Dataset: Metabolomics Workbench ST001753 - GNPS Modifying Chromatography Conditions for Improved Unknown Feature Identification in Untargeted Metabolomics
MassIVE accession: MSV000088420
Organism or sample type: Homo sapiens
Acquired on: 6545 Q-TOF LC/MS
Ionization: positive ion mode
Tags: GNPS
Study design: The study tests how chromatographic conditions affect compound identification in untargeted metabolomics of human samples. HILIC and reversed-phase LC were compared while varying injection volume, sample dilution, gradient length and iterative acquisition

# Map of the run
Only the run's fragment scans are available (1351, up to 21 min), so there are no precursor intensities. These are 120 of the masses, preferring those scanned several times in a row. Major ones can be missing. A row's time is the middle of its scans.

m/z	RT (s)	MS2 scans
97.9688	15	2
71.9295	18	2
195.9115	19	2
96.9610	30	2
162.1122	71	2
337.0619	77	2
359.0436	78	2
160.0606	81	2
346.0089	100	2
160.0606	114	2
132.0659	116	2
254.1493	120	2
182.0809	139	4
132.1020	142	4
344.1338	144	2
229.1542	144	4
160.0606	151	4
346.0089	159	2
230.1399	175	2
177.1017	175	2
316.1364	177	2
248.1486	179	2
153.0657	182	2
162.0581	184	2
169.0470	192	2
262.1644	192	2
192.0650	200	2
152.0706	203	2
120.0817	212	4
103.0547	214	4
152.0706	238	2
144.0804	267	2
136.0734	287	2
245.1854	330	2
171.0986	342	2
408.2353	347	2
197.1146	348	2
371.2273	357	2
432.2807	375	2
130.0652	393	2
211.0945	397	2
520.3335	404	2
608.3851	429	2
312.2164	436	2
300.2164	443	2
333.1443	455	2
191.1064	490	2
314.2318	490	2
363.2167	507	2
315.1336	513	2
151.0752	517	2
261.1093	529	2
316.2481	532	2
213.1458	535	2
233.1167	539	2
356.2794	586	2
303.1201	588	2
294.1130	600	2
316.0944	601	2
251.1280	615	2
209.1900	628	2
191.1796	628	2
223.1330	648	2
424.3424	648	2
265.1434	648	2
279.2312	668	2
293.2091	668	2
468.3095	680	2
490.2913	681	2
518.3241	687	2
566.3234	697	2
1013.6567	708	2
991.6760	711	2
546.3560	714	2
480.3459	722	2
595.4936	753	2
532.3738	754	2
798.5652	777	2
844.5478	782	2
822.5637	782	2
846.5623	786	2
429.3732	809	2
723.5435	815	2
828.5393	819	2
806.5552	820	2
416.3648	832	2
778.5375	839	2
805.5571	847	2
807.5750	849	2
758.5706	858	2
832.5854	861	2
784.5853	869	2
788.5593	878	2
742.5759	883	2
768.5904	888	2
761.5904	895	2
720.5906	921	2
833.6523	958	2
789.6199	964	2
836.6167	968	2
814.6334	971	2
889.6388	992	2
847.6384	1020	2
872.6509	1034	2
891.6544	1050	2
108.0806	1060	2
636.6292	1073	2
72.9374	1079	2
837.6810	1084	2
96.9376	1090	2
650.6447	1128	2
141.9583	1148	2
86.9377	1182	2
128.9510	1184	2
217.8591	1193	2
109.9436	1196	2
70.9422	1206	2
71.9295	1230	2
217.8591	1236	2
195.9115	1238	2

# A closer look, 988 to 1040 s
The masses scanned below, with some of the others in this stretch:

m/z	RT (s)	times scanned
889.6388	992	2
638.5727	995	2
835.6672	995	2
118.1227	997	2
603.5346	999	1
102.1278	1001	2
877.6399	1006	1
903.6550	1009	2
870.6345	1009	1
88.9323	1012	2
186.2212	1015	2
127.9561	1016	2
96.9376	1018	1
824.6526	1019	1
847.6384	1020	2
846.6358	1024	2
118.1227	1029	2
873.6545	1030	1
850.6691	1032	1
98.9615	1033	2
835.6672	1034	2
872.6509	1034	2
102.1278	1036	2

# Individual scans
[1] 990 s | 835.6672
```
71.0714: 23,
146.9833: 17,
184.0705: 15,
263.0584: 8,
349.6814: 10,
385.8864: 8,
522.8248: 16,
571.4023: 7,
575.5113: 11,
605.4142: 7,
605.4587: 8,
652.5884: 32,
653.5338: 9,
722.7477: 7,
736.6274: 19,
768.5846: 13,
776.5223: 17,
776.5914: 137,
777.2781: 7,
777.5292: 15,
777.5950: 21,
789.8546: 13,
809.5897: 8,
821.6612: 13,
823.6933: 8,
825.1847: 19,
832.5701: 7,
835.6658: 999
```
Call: Probably SM 42:2;O2, C47H93N2O6P, as [M+Na]+.
Peak assignments:
  146.9833: C4H4O4P+
  776.5914: C44H84NNaO6P+
  835.6658: precursor

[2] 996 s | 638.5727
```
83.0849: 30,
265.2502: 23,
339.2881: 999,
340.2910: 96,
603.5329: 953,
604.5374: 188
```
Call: Level 3: DG 18:1_18:1 | C39H72O5 | [M+NH4]+.
Peak assignments:
  339.2881: C21H39O3+
  603.5329: C39H71O4+

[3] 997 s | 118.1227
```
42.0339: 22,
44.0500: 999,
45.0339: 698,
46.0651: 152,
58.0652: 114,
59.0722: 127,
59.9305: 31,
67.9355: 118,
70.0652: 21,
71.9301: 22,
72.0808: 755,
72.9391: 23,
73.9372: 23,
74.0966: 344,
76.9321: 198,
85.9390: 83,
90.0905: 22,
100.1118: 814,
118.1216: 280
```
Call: Neutral formula C6H15NO ([M+H]+); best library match N,N-Diethylethanolamine, SMILES OCCN(CC)CC.
Peak assignments:
  44.0500: C2H6N+
  45.0339: C2H5O+
  46.0651: C2H8N+
  58.0652: C3H8N+
  70.0652: C4H8N+
  72.0808: C4H10N+
  74.0966: C4H12N+
  100.1118: C6H14N+
  118.1216: precursor

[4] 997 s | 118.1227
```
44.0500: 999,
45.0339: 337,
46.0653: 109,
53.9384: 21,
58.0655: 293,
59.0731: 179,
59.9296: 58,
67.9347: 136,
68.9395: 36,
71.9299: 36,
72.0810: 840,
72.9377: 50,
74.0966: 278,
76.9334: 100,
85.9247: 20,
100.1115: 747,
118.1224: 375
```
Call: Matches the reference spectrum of N,N-Diethylethanolamine. Formula C6H15NO, ion [M+H]+, structure CCN(CC)CCO.
Peak assignments:
  44.0500: C2H6N+
  45.0339: C2H5O+
  46.0653: C2H8N+
  58.0655: C3H8N+
  72.0810: C4H10N+
  74.0966: C4H12N+
  100.1115: C6H14N+
  118.1224: precursor

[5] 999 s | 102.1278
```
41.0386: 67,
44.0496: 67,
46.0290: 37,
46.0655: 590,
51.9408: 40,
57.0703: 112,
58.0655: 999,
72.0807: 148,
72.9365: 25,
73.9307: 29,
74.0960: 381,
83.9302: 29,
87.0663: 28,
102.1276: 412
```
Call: [M+H]+ of C6H15N; a weak lead is Triethylamine, CCN(CC)CC or something close to it. Likely class: Organonitrogen compounds.
Possible structures for C6H15N [M+H]+ (probability):
  Triethylamine, CCN(CC)CC, p=0.47
  something else, p=0.53
Peak assignments:
  41.0386: C3H5+
  44.0496: C2H6N+
  46.0655: C2H8N+
  57.0703: C4H9+
  58.0655: C3H8N+
  72.0807: C4H10N+
  74.0960: C4H12N+
  102.1276: precursor

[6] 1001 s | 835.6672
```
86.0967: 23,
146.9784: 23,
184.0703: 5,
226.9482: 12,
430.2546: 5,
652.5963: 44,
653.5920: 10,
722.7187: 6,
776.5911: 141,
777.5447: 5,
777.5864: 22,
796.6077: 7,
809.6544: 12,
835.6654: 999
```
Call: Lipid SM 42:2;O2 (C47H93N2O6P, [M+Na]+); chains and positions are not fixed.
Peak assignments:
  86.0967: C5H12N+
  653.5920: C41H78N2NaO2+
  776.5911: C44H84NNaO6P+
  777.5864: C43H83N2NaO6P+
  835.6654: precursor

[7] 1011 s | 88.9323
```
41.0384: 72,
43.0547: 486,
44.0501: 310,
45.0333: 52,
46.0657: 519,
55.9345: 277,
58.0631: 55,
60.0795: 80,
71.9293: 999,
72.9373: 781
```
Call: Likely iron adduct ion: FeHO2+.

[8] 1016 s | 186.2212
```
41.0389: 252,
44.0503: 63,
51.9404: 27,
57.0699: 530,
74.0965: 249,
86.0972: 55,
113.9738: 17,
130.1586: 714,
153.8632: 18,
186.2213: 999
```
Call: The ion is C12H28N+.
Peak assignments:
  41.0389: C3H5+
  44.0503: C2H6N+
  57.0699: C4H9+
  74.0965: C4H12N+
  86.0972: C5H12N+
  130.1586: C8H20N+
  186.2213: precursor

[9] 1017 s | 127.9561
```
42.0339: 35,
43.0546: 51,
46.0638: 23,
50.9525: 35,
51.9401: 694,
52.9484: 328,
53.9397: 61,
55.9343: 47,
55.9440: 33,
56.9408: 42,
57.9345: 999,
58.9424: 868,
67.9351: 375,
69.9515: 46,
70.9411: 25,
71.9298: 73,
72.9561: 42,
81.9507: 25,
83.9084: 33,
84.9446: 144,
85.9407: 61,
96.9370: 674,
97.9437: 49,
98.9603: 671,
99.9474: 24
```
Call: Likely inorganic or metal-containing ion.

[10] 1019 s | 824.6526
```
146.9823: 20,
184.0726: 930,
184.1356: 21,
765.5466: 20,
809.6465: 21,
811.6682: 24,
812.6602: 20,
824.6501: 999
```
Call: Probably PC O-40:4, C48H90NO7P, as [M+H]+. Another ion of the same compound would help confirm this.
Peak assignments:
  184.0726: C5H15NO4P+
  824.6501: precursor

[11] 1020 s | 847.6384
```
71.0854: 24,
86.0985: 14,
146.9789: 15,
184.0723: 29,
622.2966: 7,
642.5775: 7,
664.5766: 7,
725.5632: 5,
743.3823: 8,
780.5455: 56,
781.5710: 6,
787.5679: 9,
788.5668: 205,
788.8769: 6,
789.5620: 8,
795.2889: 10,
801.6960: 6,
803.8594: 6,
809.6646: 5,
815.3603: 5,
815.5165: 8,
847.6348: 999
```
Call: Probably PC O-40:4, C48H90NO7P, as [M+Na]+. What was isolated is the M+1 isotope of that ion.

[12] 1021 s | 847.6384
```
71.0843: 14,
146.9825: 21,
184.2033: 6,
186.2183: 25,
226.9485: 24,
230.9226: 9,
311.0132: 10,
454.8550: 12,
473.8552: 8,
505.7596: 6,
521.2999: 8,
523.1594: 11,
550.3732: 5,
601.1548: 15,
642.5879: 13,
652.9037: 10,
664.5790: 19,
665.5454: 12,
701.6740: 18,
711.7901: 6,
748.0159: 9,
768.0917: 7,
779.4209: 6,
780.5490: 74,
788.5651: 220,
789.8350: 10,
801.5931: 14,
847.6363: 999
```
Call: Probably PC O-40:4, C48H90NO7P, as [M+Na]+. What was isolated is the M+1 isotope of that ion.

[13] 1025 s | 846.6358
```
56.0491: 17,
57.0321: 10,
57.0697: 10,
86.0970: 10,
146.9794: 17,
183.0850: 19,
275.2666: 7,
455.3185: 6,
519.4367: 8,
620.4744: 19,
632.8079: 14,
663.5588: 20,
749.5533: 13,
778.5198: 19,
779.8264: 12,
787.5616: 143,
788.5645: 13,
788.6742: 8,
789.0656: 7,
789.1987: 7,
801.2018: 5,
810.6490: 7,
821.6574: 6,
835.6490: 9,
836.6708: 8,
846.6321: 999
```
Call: A weak lead: PC O-40:4, C48H90NO7P, [M+Na]+.
Peak assignments:
  56.0491: C3H6N+
  57.0697: C4H9+
  86.0970: C5H12N+
  519.4367: C31H60NaO4+
  620.4744: C35H68NNaO4P+
  787.5616: C45H81NaO7P+
  846.6321: precursor

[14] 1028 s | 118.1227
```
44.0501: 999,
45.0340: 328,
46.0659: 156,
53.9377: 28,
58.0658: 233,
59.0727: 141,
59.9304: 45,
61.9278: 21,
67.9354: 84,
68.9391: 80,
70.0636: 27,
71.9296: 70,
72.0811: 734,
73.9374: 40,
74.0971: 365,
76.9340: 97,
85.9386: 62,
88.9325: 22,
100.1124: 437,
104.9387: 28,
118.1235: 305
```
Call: Neutral formula C6H15NO ([M+H]+); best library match N,N-Diethylethanolamine, SMILES CCN(CC)CCO.
Peak assignments:
  44.0501: C2H6N+
  45.0340: C2H5O+
  46.0659: C2H8N+
  58.0658: C3H8N+
  72.0811: C4H10N+
  74.0971: C4H12N+
  100.1124: C6H14N+
  118.1235: precursor

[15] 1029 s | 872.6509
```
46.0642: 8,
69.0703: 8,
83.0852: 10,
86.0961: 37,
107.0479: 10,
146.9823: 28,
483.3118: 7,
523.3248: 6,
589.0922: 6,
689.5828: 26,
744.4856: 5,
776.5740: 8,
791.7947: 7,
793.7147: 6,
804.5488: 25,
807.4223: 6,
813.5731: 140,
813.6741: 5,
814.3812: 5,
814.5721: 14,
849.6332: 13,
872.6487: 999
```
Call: Best ion formula, uncertain: C50H92NNaO7P+. This scan alone may not settle the call.
Peak assignments:
  46.0642: C2H8N+
  69.0703: C5H9+
  83.0852: C6H11+
  86.0961: C5H12N+
  146.9823: C2H5NaO4P+
  813.5731: C47H83NaO7P+
  814.5721: C46H82NNaO7P+
  872.6487: precursor

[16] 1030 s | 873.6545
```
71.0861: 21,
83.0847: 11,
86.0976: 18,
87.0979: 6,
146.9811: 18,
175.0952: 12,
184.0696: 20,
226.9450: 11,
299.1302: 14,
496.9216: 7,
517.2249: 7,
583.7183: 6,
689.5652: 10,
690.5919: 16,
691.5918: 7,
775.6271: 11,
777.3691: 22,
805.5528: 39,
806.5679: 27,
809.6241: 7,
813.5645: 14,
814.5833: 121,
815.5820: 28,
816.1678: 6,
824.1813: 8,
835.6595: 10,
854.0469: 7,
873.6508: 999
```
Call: Fragments with one fitting formula: 83.0847 C6H11+, 71.0861 C5H11+.

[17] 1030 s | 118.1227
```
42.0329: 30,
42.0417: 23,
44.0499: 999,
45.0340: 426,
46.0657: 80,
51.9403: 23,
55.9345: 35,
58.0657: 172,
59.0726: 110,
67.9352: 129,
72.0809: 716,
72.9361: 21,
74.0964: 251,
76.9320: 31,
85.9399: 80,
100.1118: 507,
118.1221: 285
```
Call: N,N-Diethylethanolamine, C6H15NO, [M+H]+, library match (level 2). SMILES CCN(CC)CCO.
Peak assignments:
  44.0499: C2H6N+
  45.0340: C2H5O+
  46.0657: C2H8N+
  58.0657: C3H8N+
  72.0809: C4H10N+
  74.0964: C4H12N+
  100.1118: C6H14N+
  118.1221: precursor

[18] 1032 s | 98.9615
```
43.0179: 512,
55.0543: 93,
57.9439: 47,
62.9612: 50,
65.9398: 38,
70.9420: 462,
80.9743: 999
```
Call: Likely inorganic or metal-containing ion.

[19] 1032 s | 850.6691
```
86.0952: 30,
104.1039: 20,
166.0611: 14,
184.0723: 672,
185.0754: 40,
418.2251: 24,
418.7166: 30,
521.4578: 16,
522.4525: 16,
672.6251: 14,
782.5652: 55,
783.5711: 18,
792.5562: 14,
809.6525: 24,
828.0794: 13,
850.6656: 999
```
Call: Lipid: PC O-42:5 (C50H92NO7P, [M+H]+).
Peak assignments:
  184.0723: C5H15NO4P+
  850.6656: precursor

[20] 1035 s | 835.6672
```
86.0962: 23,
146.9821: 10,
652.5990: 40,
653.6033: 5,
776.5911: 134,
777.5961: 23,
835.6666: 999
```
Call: Lipid SM 42:2;O2 (C47H93N2O6P, [M+Na]+); chains and positions are not fixed.
Peak assignments:
  86.0962: C5H12N+
  146.9821: C2H5NaO4P+
  776.5911: C44H84NNaO6P+
  835.6666: precursor

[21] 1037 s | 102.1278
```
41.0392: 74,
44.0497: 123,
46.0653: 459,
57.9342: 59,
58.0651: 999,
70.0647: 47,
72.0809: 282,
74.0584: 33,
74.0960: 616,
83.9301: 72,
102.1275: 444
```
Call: [M+H]+ of C6H15N; a weak lead is Triethylamine, CCN(CC)CC or something close to it.
Possible structures for C6H15N [M+H]+ (probability):
  Triethylamine, CCN(CC)CC, p=0.47
  something else, p=0.53
Peak assignments:
  41.0392: C3H5+
  44.0497: C2H6N+
  46.0653: C2H8N+
  58.0651: C3H8N+
  72.0809: C4H10N+
  74.0960: C4H12N+
  102.1275: precursor

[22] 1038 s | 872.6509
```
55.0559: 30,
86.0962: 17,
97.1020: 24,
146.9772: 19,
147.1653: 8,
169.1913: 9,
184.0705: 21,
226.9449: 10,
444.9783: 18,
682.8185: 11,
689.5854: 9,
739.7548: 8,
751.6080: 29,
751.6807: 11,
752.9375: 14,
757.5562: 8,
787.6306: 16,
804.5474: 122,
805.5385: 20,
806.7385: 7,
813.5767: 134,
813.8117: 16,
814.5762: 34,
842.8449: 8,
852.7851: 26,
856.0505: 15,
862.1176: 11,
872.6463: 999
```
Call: Appears at about the same time as scan 19, and the two masses fit one molecule, C50H92NO7P, as [M+H]+ there and [M+Na]+ here. That would make the ion C50H92NNaO7P+.

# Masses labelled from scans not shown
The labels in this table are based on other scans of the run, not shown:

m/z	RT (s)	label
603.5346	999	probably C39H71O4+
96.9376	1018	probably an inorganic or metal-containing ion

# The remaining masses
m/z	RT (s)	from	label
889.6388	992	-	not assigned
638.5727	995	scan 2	DG 18:1_18:1, C39H72O5 [M+NH4]+
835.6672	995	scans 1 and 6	likely SM 42:2;O2, C47H93N2O6P [M+Na]+
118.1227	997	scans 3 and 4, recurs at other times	putatively N,N-Diethylethanolamine, C6H15NO [M+H]+, usually a lab contaminant (perhaps background, or a peak's tail)
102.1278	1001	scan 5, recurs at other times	tentatively Triethylamine or an isomer, C6H15N [M+H]+, usually a lab contaminant (perhaps background, or a peak's tail)
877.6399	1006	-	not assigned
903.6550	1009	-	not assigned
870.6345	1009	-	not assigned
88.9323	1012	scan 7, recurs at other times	probably an iron adduct ion (perhaps background, or a peak's tail)
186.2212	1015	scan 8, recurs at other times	C12H28N+ (perhaps background, or a peak's tail)
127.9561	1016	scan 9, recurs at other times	probably an inorganic or metal-containing ion (perhaps background, or a peak's tail)
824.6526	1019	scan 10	likely PC O-40:4, C48H90NO7P [M+H]+
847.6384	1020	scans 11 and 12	perhaps an isotope peak of C48H90NNaO7P+
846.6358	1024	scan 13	tentatively PC O-40:4, C48H90NO7P [M+Na]+
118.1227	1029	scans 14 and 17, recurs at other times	putatively N,N-Diethylethanolamine, C6H15NO [M+H]+, usually a lab contaminant (perhaps background, or a peak's tail)
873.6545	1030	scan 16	not assigned
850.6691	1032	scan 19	PC O-42:5, C50H92NO7P [M+H]+
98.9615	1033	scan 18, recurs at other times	probably an inorganic or metal-containing ion (perhaps background, or a peak's tail)
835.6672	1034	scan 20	SM 42:2;O2, C47H93N2O6P [M+Na]+
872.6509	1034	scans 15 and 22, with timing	probably [M+Na]+ of the molecule that gives 850.6691 (PC O-42:5)
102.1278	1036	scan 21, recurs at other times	tentatively Triethylamine or an isomer, C6H15N [M+H]+, usually a lab contaminant (perhaps background, or a peak's tail)

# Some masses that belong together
- At 1032 s, 2 masses probably come from one molecule, PC O-42:5 (C50H92NO7P): 850.6691 [M+H]+ and 872.6509 [M+Na]+.